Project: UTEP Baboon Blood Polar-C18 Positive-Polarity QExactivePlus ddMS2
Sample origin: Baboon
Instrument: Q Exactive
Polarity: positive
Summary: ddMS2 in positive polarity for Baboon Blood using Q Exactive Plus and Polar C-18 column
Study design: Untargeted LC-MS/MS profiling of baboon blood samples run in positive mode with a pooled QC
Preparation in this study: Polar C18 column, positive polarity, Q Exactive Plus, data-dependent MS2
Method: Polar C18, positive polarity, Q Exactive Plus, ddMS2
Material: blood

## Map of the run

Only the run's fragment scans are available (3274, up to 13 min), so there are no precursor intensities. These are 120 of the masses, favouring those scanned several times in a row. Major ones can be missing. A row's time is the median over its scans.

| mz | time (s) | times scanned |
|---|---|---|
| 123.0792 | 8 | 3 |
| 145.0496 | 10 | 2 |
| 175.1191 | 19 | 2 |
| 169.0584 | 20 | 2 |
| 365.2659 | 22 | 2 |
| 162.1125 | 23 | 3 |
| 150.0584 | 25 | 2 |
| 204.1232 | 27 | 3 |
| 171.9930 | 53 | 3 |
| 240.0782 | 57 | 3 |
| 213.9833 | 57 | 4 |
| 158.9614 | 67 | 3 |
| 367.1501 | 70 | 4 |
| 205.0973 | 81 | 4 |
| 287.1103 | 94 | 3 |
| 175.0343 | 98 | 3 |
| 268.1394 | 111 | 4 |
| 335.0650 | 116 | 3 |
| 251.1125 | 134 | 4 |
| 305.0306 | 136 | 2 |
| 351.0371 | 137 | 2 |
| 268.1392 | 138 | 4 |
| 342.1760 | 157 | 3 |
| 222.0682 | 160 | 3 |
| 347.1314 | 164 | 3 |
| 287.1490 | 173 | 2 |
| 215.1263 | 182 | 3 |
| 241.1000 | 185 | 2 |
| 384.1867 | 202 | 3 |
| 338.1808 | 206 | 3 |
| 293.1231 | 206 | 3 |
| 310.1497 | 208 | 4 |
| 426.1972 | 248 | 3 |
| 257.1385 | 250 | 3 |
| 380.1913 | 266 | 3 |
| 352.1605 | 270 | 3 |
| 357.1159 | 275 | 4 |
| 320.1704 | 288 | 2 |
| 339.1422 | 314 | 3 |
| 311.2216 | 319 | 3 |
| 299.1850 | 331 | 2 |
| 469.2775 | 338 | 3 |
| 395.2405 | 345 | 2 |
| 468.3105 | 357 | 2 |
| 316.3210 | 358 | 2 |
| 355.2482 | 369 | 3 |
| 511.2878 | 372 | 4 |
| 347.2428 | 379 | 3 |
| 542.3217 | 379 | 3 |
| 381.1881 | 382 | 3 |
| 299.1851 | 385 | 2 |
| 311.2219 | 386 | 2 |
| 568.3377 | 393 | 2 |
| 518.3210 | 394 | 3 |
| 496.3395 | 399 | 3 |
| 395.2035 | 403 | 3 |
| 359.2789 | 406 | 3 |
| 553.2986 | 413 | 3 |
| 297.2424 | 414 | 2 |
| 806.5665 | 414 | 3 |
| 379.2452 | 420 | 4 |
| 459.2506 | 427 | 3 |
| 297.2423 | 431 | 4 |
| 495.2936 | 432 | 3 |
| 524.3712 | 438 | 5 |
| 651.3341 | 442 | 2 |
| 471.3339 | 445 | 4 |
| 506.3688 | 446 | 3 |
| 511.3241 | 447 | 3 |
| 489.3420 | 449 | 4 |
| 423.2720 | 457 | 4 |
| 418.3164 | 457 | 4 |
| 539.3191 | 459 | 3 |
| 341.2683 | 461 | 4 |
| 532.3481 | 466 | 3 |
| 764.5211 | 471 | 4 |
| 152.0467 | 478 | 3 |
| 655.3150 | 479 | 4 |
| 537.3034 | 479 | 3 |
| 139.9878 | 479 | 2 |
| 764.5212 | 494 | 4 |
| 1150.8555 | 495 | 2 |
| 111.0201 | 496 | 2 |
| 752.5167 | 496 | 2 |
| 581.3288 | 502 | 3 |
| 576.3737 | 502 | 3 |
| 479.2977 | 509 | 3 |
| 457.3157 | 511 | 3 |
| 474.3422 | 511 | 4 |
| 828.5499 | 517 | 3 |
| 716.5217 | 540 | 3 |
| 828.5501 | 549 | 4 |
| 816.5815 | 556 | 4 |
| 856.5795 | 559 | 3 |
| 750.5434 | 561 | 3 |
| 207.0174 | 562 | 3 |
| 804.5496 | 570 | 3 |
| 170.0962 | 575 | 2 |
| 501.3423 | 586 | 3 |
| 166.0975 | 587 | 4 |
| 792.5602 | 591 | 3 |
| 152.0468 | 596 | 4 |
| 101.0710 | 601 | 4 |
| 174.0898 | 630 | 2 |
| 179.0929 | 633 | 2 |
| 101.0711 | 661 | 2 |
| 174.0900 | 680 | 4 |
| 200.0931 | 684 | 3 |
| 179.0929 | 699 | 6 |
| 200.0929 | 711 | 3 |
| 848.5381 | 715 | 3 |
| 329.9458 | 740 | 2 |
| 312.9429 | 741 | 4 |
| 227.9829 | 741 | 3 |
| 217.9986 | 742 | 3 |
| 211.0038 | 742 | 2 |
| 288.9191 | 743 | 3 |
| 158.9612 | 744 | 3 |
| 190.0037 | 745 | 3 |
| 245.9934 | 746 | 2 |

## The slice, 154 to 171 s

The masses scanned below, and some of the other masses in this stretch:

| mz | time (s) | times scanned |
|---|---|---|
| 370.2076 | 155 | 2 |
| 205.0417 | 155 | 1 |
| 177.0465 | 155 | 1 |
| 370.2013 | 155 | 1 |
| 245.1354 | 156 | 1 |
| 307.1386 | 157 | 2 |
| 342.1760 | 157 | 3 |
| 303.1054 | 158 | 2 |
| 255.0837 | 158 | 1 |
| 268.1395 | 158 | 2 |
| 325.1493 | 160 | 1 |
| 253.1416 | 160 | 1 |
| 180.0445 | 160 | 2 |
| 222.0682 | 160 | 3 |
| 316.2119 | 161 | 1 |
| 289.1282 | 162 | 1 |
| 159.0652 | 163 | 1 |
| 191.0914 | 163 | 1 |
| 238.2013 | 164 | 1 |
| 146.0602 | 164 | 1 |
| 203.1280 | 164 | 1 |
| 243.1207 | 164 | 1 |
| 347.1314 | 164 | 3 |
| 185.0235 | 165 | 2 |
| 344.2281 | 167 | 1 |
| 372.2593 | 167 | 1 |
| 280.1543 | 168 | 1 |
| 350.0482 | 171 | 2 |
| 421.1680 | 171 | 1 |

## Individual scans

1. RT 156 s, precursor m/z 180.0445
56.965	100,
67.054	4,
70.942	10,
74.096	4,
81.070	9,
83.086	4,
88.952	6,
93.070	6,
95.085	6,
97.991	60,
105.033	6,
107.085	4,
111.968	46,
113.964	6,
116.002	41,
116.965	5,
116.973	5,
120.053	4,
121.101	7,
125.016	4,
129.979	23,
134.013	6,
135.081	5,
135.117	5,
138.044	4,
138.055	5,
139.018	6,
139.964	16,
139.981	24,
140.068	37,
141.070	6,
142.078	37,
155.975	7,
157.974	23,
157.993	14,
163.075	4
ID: Formula: undetermined. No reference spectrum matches.

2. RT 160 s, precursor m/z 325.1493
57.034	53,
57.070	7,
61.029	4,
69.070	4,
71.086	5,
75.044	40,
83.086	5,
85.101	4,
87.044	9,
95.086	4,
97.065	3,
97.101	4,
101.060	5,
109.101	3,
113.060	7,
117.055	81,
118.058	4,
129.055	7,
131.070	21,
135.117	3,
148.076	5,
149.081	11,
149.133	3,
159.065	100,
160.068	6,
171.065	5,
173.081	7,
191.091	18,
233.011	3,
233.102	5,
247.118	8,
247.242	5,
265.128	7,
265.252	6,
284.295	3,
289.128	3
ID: Ion C13H25O9+, likely [M+H]+ of C13H24O9; structure open. Estimated probability 0.97. Likely class: Glycerolipids.
Annotated peaks: 57.034: C3H5O+ | 57.070: C4H9+ | 61.029: C2H5O2+ | 71.086: C5H11+ | 75.044: C3H7O2+ | 83.086: C6H11+ | 87.044: C4H7O2+ | 95.086: C7H11+ | 97.101: C7H13+ | 101.060: C5H9O2+ | 113.060: C6H9O2+ | 117.055: C5H9O3+ | 129.055: C6H9O3+ | 131.070: C6H11O3+ | 149.081: C6H13O4+ | 159.065: C7H11O4+ | 171.065: C8H11O4+ | 173.081: C8H13O4+ | 191.091: C8H15O5+ | 233.102: C10H17O6+ | 247.118: C11H19O6+ | 265.128: C11H21O7+
Possible structures for C13H24O9 [M+H]+ (probability): 0.28 CC(=O)OCC(COCC(O)COCC(O)CO)OC(C)=O | 0.14 CC(=O)OCC(O)COCC(O)COCC(O)COC(C)=O | 0.58 something else

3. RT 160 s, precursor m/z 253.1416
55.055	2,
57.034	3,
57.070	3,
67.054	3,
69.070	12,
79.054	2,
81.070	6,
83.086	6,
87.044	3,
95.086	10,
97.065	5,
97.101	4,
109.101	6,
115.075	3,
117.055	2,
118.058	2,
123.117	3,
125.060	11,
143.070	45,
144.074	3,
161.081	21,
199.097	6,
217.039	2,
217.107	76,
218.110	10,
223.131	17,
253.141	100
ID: Precursor loses CH2O to 223.131. By mass alone: 161.081 C7H13O4+, 143.070 C7H11O3+, 125.060 C7H9O2+, 109.101 C8H13+, 97.101 C7H13+, 97.065 C6H9O+, 95.086 C7H11+, 83.086 C6H11+, 81.070 C6H9+, 69.070 C5H9+. Formula: undetermined. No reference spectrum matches.

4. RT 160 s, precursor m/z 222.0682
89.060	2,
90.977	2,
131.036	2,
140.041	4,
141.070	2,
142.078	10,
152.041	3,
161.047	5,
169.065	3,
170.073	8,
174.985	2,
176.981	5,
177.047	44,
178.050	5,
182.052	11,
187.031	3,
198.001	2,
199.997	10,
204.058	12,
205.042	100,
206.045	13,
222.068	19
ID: Likely Dehydronorketamine, NC1(c2ccccc2Cl)CCC=CC1=O (C12H12ClNO, [M+H]+). Estimated probability 0.74. Likely class: Benzene and substituted derivatives.
Annotated peaks: 177.047: C11H10Cl+ | 204.058: C12H11ClN+ | 205.042: C12H10ClO+ | 222.068: C12H13ClNO+ (precursor)
Possible structures for C12H12ClNO [M+H]+ (probability): 0.74 Dehydronorketamine, NC1(c2ccccc2Cl)CCC=CC1=O | 0.26 something else

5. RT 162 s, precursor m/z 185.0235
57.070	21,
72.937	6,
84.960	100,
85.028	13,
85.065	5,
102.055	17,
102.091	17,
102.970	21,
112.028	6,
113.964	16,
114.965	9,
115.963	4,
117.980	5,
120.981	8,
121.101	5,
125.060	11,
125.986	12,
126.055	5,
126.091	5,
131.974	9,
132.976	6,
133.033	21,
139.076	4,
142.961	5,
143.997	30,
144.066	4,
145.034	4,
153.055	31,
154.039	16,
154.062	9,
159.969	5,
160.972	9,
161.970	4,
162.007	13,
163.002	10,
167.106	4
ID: Formula: undetermined. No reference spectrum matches.

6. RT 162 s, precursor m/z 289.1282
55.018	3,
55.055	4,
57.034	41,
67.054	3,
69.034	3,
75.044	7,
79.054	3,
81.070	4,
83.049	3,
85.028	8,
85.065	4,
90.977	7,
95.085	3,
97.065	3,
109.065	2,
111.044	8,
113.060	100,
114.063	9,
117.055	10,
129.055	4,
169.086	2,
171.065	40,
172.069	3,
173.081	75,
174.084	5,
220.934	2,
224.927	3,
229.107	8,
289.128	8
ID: Appears at about the same time as scan 2, and together they fit one molecule, C13H24O9, as [M+H]+ there and [M+H-2H2O]+ here. So this ion is probably C13H21O7+.
Annotated peaks: 55.055: C4H7+ | 57.034: C3H5O+ | 75.044: C3H7O2+ | 85.028: C4H5O2+ | 111.044: C6H7O2+ | 113.060: C6H9O2+ | 117.055: C5H9O3+ | 171.065: C8H11O4+ | 173.081: C8H13O4+ | 229.107: C11H17O5+ | 289.128: C13H21O7+ (precursor)

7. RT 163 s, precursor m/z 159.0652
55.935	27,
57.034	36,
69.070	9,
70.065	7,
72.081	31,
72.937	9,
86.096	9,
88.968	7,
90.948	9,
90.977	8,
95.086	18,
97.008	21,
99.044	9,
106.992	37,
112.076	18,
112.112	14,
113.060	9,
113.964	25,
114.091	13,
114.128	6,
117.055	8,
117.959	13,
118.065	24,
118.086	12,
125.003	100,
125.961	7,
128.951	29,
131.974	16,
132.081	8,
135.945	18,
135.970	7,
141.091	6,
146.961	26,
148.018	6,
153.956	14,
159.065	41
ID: Ion C7H11O4+, likely [M+H]+ of C7H10O4; structure open. Some main peaks are unassigned, so the spectrum may be mixed.

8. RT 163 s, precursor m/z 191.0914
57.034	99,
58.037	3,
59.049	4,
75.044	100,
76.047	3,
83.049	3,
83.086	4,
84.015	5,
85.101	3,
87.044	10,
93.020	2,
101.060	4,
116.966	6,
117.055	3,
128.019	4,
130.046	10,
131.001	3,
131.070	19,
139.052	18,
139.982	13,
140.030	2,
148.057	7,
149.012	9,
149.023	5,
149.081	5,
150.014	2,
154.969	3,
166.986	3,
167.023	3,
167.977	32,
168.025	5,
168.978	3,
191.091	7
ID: Ion C8H15O5+, likely [M+H]+ of C8H14O5; structure open. Estimated probability 0.77.
Annotated peaks: 57.034: C3H5O+ | 59.049: C3H7O+ | 75.044: C3H7O2+ | 87.044: C4H7O2+ | 131.070: C6H11O3+ | 149.081: C6H13O4+ | 191.091: C8H15O5+ (precursor)

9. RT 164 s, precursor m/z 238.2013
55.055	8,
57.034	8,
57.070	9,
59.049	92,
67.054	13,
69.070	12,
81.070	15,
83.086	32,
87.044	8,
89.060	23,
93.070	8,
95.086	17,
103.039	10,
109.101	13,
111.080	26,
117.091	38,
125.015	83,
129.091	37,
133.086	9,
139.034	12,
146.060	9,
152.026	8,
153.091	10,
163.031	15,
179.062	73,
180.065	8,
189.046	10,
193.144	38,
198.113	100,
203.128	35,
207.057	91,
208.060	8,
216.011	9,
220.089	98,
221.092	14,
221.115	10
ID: Ion formula probably C11H28NO4+. The call may need more than this one scan.

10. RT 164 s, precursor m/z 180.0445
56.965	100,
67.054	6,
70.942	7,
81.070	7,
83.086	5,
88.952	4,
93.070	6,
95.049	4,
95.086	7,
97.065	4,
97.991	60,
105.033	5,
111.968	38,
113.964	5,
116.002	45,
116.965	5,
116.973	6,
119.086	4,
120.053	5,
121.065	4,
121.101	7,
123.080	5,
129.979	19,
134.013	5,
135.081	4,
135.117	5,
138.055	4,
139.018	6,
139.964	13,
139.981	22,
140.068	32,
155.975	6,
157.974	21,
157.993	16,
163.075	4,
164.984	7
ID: Likely calcium adduct ion: CaC6H10N3O+. Estimated probability 0.52.

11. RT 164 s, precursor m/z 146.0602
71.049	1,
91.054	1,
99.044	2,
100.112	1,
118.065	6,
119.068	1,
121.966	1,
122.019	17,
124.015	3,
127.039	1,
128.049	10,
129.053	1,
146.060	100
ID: Composition C9H8NO+; not identified further.

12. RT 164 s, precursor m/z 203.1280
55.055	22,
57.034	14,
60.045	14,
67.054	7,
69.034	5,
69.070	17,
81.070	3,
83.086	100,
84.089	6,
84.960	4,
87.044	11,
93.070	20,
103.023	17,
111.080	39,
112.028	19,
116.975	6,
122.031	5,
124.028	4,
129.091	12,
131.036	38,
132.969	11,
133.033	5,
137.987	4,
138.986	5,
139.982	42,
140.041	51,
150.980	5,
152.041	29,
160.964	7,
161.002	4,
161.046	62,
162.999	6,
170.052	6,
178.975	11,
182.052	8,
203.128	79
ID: Ion formula probably C10H19O4+.

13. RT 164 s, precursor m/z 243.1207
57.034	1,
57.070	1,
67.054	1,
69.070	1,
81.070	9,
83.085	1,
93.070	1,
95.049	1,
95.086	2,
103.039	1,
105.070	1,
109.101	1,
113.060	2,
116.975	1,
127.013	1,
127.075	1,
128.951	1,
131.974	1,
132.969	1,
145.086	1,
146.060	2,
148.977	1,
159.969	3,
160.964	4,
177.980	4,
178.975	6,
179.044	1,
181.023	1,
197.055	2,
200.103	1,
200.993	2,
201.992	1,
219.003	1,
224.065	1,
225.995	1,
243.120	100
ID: By mass alone: 145.086 C7H13O3+, 105.070 C8H9+, 103.039 C4H7O3+, 95.049 C6H7O+, 93.070 C7H9+, 83.085 C6H11+, 81.070 C6H9+, 69.070 C5H9+, 67.054 C5H7+, 57.070 C4H9+, 57.034 C3H5O+. Formula: undetermined. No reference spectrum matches.

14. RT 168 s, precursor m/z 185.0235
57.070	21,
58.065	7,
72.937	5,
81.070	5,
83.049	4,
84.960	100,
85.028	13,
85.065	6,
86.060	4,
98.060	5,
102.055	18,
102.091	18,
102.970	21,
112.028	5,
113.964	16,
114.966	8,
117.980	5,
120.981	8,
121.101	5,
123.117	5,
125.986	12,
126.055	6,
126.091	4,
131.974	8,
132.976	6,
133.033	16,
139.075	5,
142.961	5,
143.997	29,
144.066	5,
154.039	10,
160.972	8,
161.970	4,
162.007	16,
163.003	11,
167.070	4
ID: Formula: undetermined. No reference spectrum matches.

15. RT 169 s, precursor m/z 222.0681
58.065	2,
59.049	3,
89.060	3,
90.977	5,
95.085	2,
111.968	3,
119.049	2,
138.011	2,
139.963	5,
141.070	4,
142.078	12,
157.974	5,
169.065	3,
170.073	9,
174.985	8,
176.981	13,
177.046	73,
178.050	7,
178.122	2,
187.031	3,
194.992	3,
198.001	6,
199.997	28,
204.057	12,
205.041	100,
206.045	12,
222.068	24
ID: Likely Dehydronorketamine, NC1(c2ccccc2Cl)CCC=CC1=O (C12H12ClNO, [M+H]+). Estimated probability 0.73. Likely class: Benzene and substituted derivatives.
Annotated peaks: 142.078: C11H10+• | 177.046: C11H10Cl+ | 204.057: C12H11ClN+ | 205.041: C12H10ClO+ | 222.068: C12H13ClNO+ (precursor)
Possible structures for C12H12ClNO [M+H]+ (probability): 0.73 Dehydronorketamine, NC1(c2ccccc2Cl)CCC=CC1=O | 0.27 something else

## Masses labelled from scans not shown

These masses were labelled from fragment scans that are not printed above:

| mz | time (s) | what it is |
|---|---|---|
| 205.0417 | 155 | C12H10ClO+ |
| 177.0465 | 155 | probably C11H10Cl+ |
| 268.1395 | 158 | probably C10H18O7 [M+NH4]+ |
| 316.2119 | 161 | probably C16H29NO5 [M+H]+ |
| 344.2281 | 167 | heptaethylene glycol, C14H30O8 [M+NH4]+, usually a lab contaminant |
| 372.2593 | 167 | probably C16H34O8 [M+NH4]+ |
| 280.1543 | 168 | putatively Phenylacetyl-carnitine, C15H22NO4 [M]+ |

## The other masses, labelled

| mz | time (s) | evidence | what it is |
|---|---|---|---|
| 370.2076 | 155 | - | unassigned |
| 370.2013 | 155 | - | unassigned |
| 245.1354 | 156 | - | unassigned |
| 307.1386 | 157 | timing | probably [M+H-H2O]+ of the molecule that gives 325.1493 (C13H24O9) |
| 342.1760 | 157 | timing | probably [M+NH4]+ of the molecule that gives 325.1493 (C13H24O9) |
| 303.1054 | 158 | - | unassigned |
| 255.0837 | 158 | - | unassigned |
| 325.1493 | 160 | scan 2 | probably C13H24O9 [M+H]+ |
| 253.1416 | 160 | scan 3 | unassigned |
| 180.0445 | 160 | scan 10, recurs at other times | probably a calcium adduct ion (perhaps background, or a peak's tail) |
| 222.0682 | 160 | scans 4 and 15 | likely Dehydronorketamine, C12H12ClNO [M+H]+ |
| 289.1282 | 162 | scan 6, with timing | probably [M+H-2H2O]+ of the molecule that gives 325.1493 (C13H24O9) |
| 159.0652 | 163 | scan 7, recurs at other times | probably C7H10O4 [M+H]+ (the spectrum may be mixed) (perhaps background, or a peak's tail) |
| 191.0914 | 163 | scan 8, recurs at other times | probably C8H14O5 [M+H]+ (perhaps background, or a peak's tail) |
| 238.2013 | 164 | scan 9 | tentatively C11H28NO4+ |
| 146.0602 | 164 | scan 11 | probably C9H8NO+ |
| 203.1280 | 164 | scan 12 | tentatively C10H19O4+ |
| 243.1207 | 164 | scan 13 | unassigned |
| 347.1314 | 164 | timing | probably [M+Na]+ of the molecule that gives 325.1493 (C13H24O9) |
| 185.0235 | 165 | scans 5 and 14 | unassigned |
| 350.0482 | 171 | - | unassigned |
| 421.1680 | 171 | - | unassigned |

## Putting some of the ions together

- At 160 s, 5 masses probably come from one molecule, C13H24O9: 325.1493 [M+H]+, 347.1314 [M+Na]+, 342.1760 [M+NH4]+, 307.1386 [M+H-H2O]+ and 289.1282 [M+H-2H2O]+.